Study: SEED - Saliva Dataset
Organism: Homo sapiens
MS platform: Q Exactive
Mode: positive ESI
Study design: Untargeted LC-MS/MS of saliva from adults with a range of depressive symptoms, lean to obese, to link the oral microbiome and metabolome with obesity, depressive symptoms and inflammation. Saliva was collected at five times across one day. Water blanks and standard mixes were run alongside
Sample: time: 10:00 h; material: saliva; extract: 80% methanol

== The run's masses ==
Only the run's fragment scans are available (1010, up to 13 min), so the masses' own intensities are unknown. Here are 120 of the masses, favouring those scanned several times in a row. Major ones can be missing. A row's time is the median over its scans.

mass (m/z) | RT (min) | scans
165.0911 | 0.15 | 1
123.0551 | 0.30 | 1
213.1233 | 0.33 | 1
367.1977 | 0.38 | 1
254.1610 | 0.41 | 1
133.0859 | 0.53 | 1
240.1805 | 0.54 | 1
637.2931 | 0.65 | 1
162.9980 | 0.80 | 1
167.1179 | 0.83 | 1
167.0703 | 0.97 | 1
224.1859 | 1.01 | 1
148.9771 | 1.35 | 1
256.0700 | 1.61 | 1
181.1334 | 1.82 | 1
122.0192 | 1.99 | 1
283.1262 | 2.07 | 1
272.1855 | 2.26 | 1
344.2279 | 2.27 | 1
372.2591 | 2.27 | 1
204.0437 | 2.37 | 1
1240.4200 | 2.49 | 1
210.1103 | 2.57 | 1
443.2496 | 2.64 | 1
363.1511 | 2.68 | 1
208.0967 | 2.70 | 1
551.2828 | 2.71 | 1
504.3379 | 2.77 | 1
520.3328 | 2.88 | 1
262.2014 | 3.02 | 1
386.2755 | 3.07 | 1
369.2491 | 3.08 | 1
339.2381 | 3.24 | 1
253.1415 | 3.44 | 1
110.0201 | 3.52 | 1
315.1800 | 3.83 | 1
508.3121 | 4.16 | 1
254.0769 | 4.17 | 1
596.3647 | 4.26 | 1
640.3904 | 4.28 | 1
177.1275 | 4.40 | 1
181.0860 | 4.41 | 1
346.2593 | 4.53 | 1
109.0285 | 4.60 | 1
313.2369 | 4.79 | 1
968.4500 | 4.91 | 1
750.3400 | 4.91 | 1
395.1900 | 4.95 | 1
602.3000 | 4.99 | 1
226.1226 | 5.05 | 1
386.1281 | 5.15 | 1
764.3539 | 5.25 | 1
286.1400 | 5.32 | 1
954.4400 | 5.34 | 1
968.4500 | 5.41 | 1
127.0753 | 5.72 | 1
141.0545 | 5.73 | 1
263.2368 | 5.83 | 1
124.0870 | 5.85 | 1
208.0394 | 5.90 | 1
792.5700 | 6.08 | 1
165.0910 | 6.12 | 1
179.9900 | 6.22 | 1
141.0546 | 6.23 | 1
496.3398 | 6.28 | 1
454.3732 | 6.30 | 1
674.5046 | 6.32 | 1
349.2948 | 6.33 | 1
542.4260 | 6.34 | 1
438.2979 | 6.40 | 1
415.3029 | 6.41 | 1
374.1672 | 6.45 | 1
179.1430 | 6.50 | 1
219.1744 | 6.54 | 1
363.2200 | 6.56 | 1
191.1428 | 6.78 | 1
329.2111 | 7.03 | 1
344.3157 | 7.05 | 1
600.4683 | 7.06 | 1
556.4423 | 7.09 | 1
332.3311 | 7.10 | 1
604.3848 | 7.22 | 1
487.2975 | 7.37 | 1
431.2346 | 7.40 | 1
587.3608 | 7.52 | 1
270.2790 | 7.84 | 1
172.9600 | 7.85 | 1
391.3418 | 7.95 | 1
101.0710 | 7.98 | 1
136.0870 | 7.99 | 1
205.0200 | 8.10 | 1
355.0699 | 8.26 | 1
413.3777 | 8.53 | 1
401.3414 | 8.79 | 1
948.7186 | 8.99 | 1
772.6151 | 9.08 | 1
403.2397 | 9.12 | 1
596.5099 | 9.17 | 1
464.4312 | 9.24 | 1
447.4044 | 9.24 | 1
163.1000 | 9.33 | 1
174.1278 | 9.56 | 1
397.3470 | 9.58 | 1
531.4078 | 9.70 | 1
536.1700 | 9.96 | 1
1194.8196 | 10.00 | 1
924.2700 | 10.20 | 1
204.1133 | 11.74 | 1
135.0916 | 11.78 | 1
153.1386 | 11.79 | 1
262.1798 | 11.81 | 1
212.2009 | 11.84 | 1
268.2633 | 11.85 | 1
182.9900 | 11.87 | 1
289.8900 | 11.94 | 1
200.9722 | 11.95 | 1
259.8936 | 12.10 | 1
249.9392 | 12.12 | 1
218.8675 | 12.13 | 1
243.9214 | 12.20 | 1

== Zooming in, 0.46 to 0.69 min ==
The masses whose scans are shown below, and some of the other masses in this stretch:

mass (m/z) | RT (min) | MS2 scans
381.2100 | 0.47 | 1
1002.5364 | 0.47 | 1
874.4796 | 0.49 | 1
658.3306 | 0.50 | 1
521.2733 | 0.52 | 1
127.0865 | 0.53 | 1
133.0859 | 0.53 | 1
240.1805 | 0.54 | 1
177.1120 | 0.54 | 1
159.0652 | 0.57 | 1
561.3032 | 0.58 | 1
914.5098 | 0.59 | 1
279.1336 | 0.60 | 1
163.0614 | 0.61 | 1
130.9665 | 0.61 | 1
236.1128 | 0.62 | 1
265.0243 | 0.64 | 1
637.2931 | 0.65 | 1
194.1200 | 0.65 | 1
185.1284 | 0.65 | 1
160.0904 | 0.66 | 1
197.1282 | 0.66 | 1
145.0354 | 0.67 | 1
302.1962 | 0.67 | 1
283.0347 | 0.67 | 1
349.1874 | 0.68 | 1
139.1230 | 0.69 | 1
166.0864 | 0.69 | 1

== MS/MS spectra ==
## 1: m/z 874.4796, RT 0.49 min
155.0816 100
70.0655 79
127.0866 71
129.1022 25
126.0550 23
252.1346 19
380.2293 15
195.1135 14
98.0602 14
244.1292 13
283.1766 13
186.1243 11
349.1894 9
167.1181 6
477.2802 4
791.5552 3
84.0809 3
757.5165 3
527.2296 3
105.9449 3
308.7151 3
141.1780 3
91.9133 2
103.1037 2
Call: C40H64N11O11+; most likely C40H63N11O11 as [M+H]+. No structure assigned. Confidence 0.86.
Chance of each structure for C40H63N11O11 [M+H]+:
- NCCCCC(NC(=O)CNC(=O)C1CCCN1C(=O)C1CCCN1C(=O)C1CCCN1C(=O)C1CCCN1C(=O)CN)C(=O)N1CCCC1C(=O)NC(CCC(N)=O)C(=O)O (in silico): 14%
- something else: 86%
Assigned peaks:
- 283.1766: C13H23N4O3+
- 252.1346: C12H18N3O3+
- 244.1292: C10H18N3O4+
- 195.1135: C10H15N2O2+
- 186.1243: C8H16N3O2+
- 167.1181: C9H15N2O+
- 155.0816: C7H11N2O2+
- 129.1022: C6H13N2O+
- 127.0866: C6H11N2O+
- 126.0550: C6H8NO2+
- 98.0602: C5H8NO+
- 70.0655: C4H8N+

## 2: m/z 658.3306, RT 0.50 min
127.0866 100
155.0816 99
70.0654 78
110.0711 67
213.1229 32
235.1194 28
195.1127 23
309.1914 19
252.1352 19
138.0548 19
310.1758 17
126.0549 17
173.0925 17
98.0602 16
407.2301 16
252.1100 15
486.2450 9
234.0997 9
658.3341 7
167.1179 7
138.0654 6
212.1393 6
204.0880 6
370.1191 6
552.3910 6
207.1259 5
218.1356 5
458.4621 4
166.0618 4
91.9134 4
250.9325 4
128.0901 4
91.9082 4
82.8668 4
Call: Small ions: 173.0925 C7H13N2O3+, 167.1179 C9H15N2O+, 155.0816 C7H11N2O2+, 138.0548 C7H8NO2+, 127.0866 C6H11N2O+, 126.0549 C6H8NO2+, 110.0711 C5H8N3+, 98.0602 C5H8NO+, 70.0654 C4H8N+. Possible markers: 110.0711 (histidine immonium), 70.0654 (proline immonium).

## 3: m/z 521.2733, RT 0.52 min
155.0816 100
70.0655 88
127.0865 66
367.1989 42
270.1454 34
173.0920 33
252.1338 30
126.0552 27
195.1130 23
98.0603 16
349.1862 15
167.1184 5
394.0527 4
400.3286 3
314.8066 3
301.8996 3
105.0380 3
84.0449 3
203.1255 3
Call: C24H37N6O7+; most likely C24H36N6O7 as [M+H]+. No structure assigned. Confidence 1.00.
Chance of each structure for C24H36N6O7 [M+H]+:
- NCC(=O)N1CCCC1C(=O)N1CCCC1C(=O)N1CCCC1C(=O)N1CCCC1C(=O)NCC(=O)O (in silico): 19%
- O=C(NCC(=O)N1CCCC1C(=O)N1CCCC1C(=O)NCC(=O)N1CCCC1C(=O)O)C1CCCN1: 11%
- something else: 70%
Assigned peaks:
- 367.1989: C17H27N4O5+
- 349.1862: C17H25N4O4+
- 270.1454: C12H20N3O4+
- 252.1338: C12H18N3O3+
- 195.1130: C10H15N2O2+
- 173.0920: C7H13N2O3+
- 167.1184: C9H15N2O+
- 155.0816: C7H11N2O2+
- 127.0865: C6H11N2O+
- 126.0552: C6H8NO2+
- 98.0603: C5H8NO+
- 70.0655: C4H8N+

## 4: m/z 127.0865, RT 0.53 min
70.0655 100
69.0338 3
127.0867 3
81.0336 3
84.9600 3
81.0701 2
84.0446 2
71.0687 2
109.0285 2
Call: C6H11N2O+; most likely C6H10N2O as [M+H]+. No structure assigned. Confidence 0.71.
Chance of each structure for C6H10N2O [M+H]+:
- 2,3,5,6,7,7a-hexahydropyrrolo[1,2-c]imidazol-1-one, O=C1NCN2CCCC12: 7%
- 2-amino-1-(2,5-dihydropyrrol-1-yl)ethanone, NCC(=O)N1CC=CC1: 4%
- something else: 89%
Assigned peaks:
- 127.0867: C6H11N2O+ precursor
- 70.0655: C4H8N+ (loss of C2H3NO)

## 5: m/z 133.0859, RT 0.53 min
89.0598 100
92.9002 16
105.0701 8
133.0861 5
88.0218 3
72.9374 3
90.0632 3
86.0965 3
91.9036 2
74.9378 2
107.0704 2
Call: Tentatively Paraldehyde, CC1OC(C)OC(C)O1 or a related isomer (C6H12O3, [M+H]+). Confidence 0.51.
Chance of each structure for C6H12O3 [M+H]+:
- Paraldehyde, CC1OC(C)OC(C)O1: 32%
- 9-Crown-3, C1COCCOCCO1: 19%
- something else: 49%
Assigned peaks:
- 133.0861: C6H13O3+ precursor
- 89.0598: C4H9O2+ (loss of C2H4O)

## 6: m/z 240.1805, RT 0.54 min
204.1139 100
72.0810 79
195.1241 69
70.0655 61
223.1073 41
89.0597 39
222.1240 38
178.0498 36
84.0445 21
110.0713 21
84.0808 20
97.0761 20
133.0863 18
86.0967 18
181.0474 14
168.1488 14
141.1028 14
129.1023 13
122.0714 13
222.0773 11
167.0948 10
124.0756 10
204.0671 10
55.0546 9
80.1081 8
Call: Ion formula C10H26NO5+; adduct and structure open. A better scan would help confirm this.

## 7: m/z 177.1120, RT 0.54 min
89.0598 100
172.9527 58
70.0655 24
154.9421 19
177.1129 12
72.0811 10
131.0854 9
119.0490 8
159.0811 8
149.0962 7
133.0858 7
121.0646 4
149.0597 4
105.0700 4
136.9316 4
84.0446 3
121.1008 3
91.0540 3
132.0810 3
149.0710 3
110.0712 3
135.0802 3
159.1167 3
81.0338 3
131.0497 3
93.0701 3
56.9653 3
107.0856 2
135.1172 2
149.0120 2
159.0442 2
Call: Possibly a dimer of the ion at 89.0598. Small ions: 133.0858 C6H13O3+, 89.0598 C4H9O2+, 72.0811 C4H10N+, 70.0655 C4H8N+. Possible markers: 89.0598 (polyethylene glycol unit), 70.0655 (proline immonium).

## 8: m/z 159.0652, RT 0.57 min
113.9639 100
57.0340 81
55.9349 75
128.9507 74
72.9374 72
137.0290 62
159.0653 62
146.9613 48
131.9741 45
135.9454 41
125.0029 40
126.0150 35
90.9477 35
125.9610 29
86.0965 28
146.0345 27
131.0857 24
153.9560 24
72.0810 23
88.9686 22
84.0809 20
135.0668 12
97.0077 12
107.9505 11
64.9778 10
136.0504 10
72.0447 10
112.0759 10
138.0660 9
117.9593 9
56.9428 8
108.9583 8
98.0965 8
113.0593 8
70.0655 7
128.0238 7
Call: Small ions: 135.0668 C6H7N4+, 57.0340 C3H5O+.

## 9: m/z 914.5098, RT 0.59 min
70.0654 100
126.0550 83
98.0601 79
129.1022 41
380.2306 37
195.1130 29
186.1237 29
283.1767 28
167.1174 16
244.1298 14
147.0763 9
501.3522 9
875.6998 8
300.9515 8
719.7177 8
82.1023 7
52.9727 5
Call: Best ion formula, uncertain: C43H68N11O11+. Confidence 0.54.
Assigned peaks:
- 283.1767: C13H23N4O3+
- 195.1130: C10H15N2O2+
- 186.1237: C8H16N3O2+
- 167.1174: C9H15N2O+
- 147.0763: C5H11N2O3+
- 129.1022: C6H13N2O+
- 126.0550: C6H8NO2+
- 98.0601: C5H8NO+
- 70.0654: C4H8N+

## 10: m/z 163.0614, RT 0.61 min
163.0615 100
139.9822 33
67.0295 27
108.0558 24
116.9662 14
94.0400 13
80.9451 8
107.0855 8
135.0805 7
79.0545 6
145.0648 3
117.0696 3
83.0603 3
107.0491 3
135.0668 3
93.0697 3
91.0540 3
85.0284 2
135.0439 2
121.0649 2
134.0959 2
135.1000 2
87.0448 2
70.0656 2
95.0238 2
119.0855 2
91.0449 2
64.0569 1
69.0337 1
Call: Best ion formula, uncertain: C7H7N4O+. A better scan would help confirm this.

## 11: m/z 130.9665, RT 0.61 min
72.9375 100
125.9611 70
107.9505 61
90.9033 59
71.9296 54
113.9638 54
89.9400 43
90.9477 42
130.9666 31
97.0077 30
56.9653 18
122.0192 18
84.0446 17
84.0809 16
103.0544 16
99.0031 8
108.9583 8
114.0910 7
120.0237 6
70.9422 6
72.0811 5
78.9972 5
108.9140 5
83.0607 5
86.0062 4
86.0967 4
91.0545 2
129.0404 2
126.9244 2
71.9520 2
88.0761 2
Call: Probably not a sample metabolite as such: iron adduct ion, FeC2H5NO2+. Confidence 0.97.

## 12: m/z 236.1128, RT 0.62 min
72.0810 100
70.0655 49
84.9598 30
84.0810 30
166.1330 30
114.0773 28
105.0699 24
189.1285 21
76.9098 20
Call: C9H18NO6+; most likely C9H17NO6 as [M+H]+. No structure assigned. Confidence 0.70.
Chance of each structure for C9H17NO6 [M+H]+:
- CN(CC(CO)OC=O)CC(CO)OC=O: 14%
- something else: 86%
Assigned peaks:
- 105.0699: C8H9+
- 84.0810: C5H10N+
- 72.0810: C4H10N+
- 70.0655: C4H8N+

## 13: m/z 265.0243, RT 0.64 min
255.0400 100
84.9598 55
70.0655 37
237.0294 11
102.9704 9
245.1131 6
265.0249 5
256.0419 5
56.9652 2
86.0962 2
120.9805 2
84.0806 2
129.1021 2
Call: Probably not a sample metabolite as such: calcium adduct ion, CaC7H13O8+. A better scan would help confirm this. Confidence 0.94.

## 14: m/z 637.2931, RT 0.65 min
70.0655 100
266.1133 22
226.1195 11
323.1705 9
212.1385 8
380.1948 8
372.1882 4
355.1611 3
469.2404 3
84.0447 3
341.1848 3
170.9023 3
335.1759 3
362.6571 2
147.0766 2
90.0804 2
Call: C27H41N8O10+; most likely C27H40N8O10 as [M+H]+. No structure assigned. Confidence 0.99.
Chance of each structure for C27H40N8O10 [M+H]+:
- NC(=O)CCC(NC(=O)C(CCC(N)=O)NC(=O)C1CCCN1C(=O)C1CCCN1C(=O)CNC(=O)C1CCC(=O)N1)C(=O)O (in silico): 16%
- something else: 84%
Assigned peaks:
- 266.1133: C12H16N3O4+
- 226.1195: C10H16N3O3+
- 70.0655: C4H8N+

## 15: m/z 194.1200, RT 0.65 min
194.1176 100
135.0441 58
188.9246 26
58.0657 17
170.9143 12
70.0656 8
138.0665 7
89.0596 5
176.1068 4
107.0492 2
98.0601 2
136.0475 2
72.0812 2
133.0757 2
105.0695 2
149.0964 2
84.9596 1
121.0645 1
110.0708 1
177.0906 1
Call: C11H16NO2+; most likely C11H15NO2 as [M+H]+. No structure assigned. Confidence 0.86.
Chance of each structure for C11H15NO2 [M+H]+:
- Butyl 4-aminobenzoate, CCCCOC(=O)c1ccc(N)cc1: 28%
- pentyl pyridine-4-carboxylate, CCCCCOC(=O)c1ccncc1: 7%
- something else: 65%
Assigned peaks:
- 194.1176: C11H16NO2+ precursor
- 176.1068: C11H14NO+ (loss of H2O)
- 135.0441: C8H7O2+ (loss of C3H9N)
- 70.0656: C4H8N+
- 58.0657: C3H8N+

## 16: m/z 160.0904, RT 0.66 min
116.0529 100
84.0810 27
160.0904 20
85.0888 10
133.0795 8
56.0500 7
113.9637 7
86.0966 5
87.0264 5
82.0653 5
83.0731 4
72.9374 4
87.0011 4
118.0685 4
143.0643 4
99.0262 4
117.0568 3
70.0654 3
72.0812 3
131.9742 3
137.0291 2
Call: C6H14N3S+; most likely C6H13N3S as [M+H]+. No structure assigned. Confidence 0.70.
Chance of each structure for C6H13N3S [M+H]+:
- N#CSNCCCCCN (in silico): 18%
- something else: 82%
Assigned peaks:
- 160.0904: C6H14N3S+ precursor
- 133.0795: C5H13N2S+ (loss of HCN)
- 116.0529: C5H10NS+ (loss of CH4N2)
- 87.0264: C4H7S+ (loss of C2H7N3)
- 86.0966: C5H12N+ (loss of CH2N2S)
- 84.0810: C5H10N+ (loss of CH4N2S)
- 82.0653: C5H8N+ (loss of CH6N2S)
- 56.0500: C3H6N+

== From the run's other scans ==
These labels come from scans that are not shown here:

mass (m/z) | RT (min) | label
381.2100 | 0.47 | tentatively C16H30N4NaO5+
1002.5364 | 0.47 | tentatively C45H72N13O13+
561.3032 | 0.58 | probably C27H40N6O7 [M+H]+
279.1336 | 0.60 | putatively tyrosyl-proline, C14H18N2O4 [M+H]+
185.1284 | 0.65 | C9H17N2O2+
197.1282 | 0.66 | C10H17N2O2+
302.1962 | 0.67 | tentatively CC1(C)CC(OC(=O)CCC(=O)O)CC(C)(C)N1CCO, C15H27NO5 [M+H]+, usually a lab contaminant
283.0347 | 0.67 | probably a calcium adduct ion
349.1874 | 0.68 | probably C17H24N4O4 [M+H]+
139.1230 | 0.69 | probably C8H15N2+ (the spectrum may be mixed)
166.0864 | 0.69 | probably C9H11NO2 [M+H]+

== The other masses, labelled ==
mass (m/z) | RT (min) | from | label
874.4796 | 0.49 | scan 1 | probably C40H63N11O11 [M+H]+
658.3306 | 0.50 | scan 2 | unlabelled
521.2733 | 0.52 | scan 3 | probably C24H36N6O7 [M+H]+
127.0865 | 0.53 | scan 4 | probably C6H10N2O [M+H]+
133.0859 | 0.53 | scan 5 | tentatively Paraldehyde or an isomer, C6H12O3 [M+H]+
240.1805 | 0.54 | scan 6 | probably C10H26NO5+
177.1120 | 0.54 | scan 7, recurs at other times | unlabelled (perhaps background, or a peak's tail)
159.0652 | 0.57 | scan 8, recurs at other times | unlabelled (perhaps background, or a peak's tail)
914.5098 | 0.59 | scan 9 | tentatively C43H68N11O11+
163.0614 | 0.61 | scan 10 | tentatively C7H7N4O+
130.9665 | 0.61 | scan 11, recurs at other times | probably an iron adduct ion (perhaps background, or a peak's tail)
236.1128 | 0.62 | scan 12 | probably C9H17NO6 [M+H]+
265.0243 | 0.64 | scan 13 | probably a calcium adduct ion
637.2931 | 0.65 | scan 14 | probably C27H40N8O10 [M+H]+
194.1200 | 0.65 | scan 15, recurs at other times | probably C11H15NO2 [M+H]+ (perhaps background, or a peak's tail)
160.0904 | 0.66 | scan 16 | probably C6H13N3S [M+H]+
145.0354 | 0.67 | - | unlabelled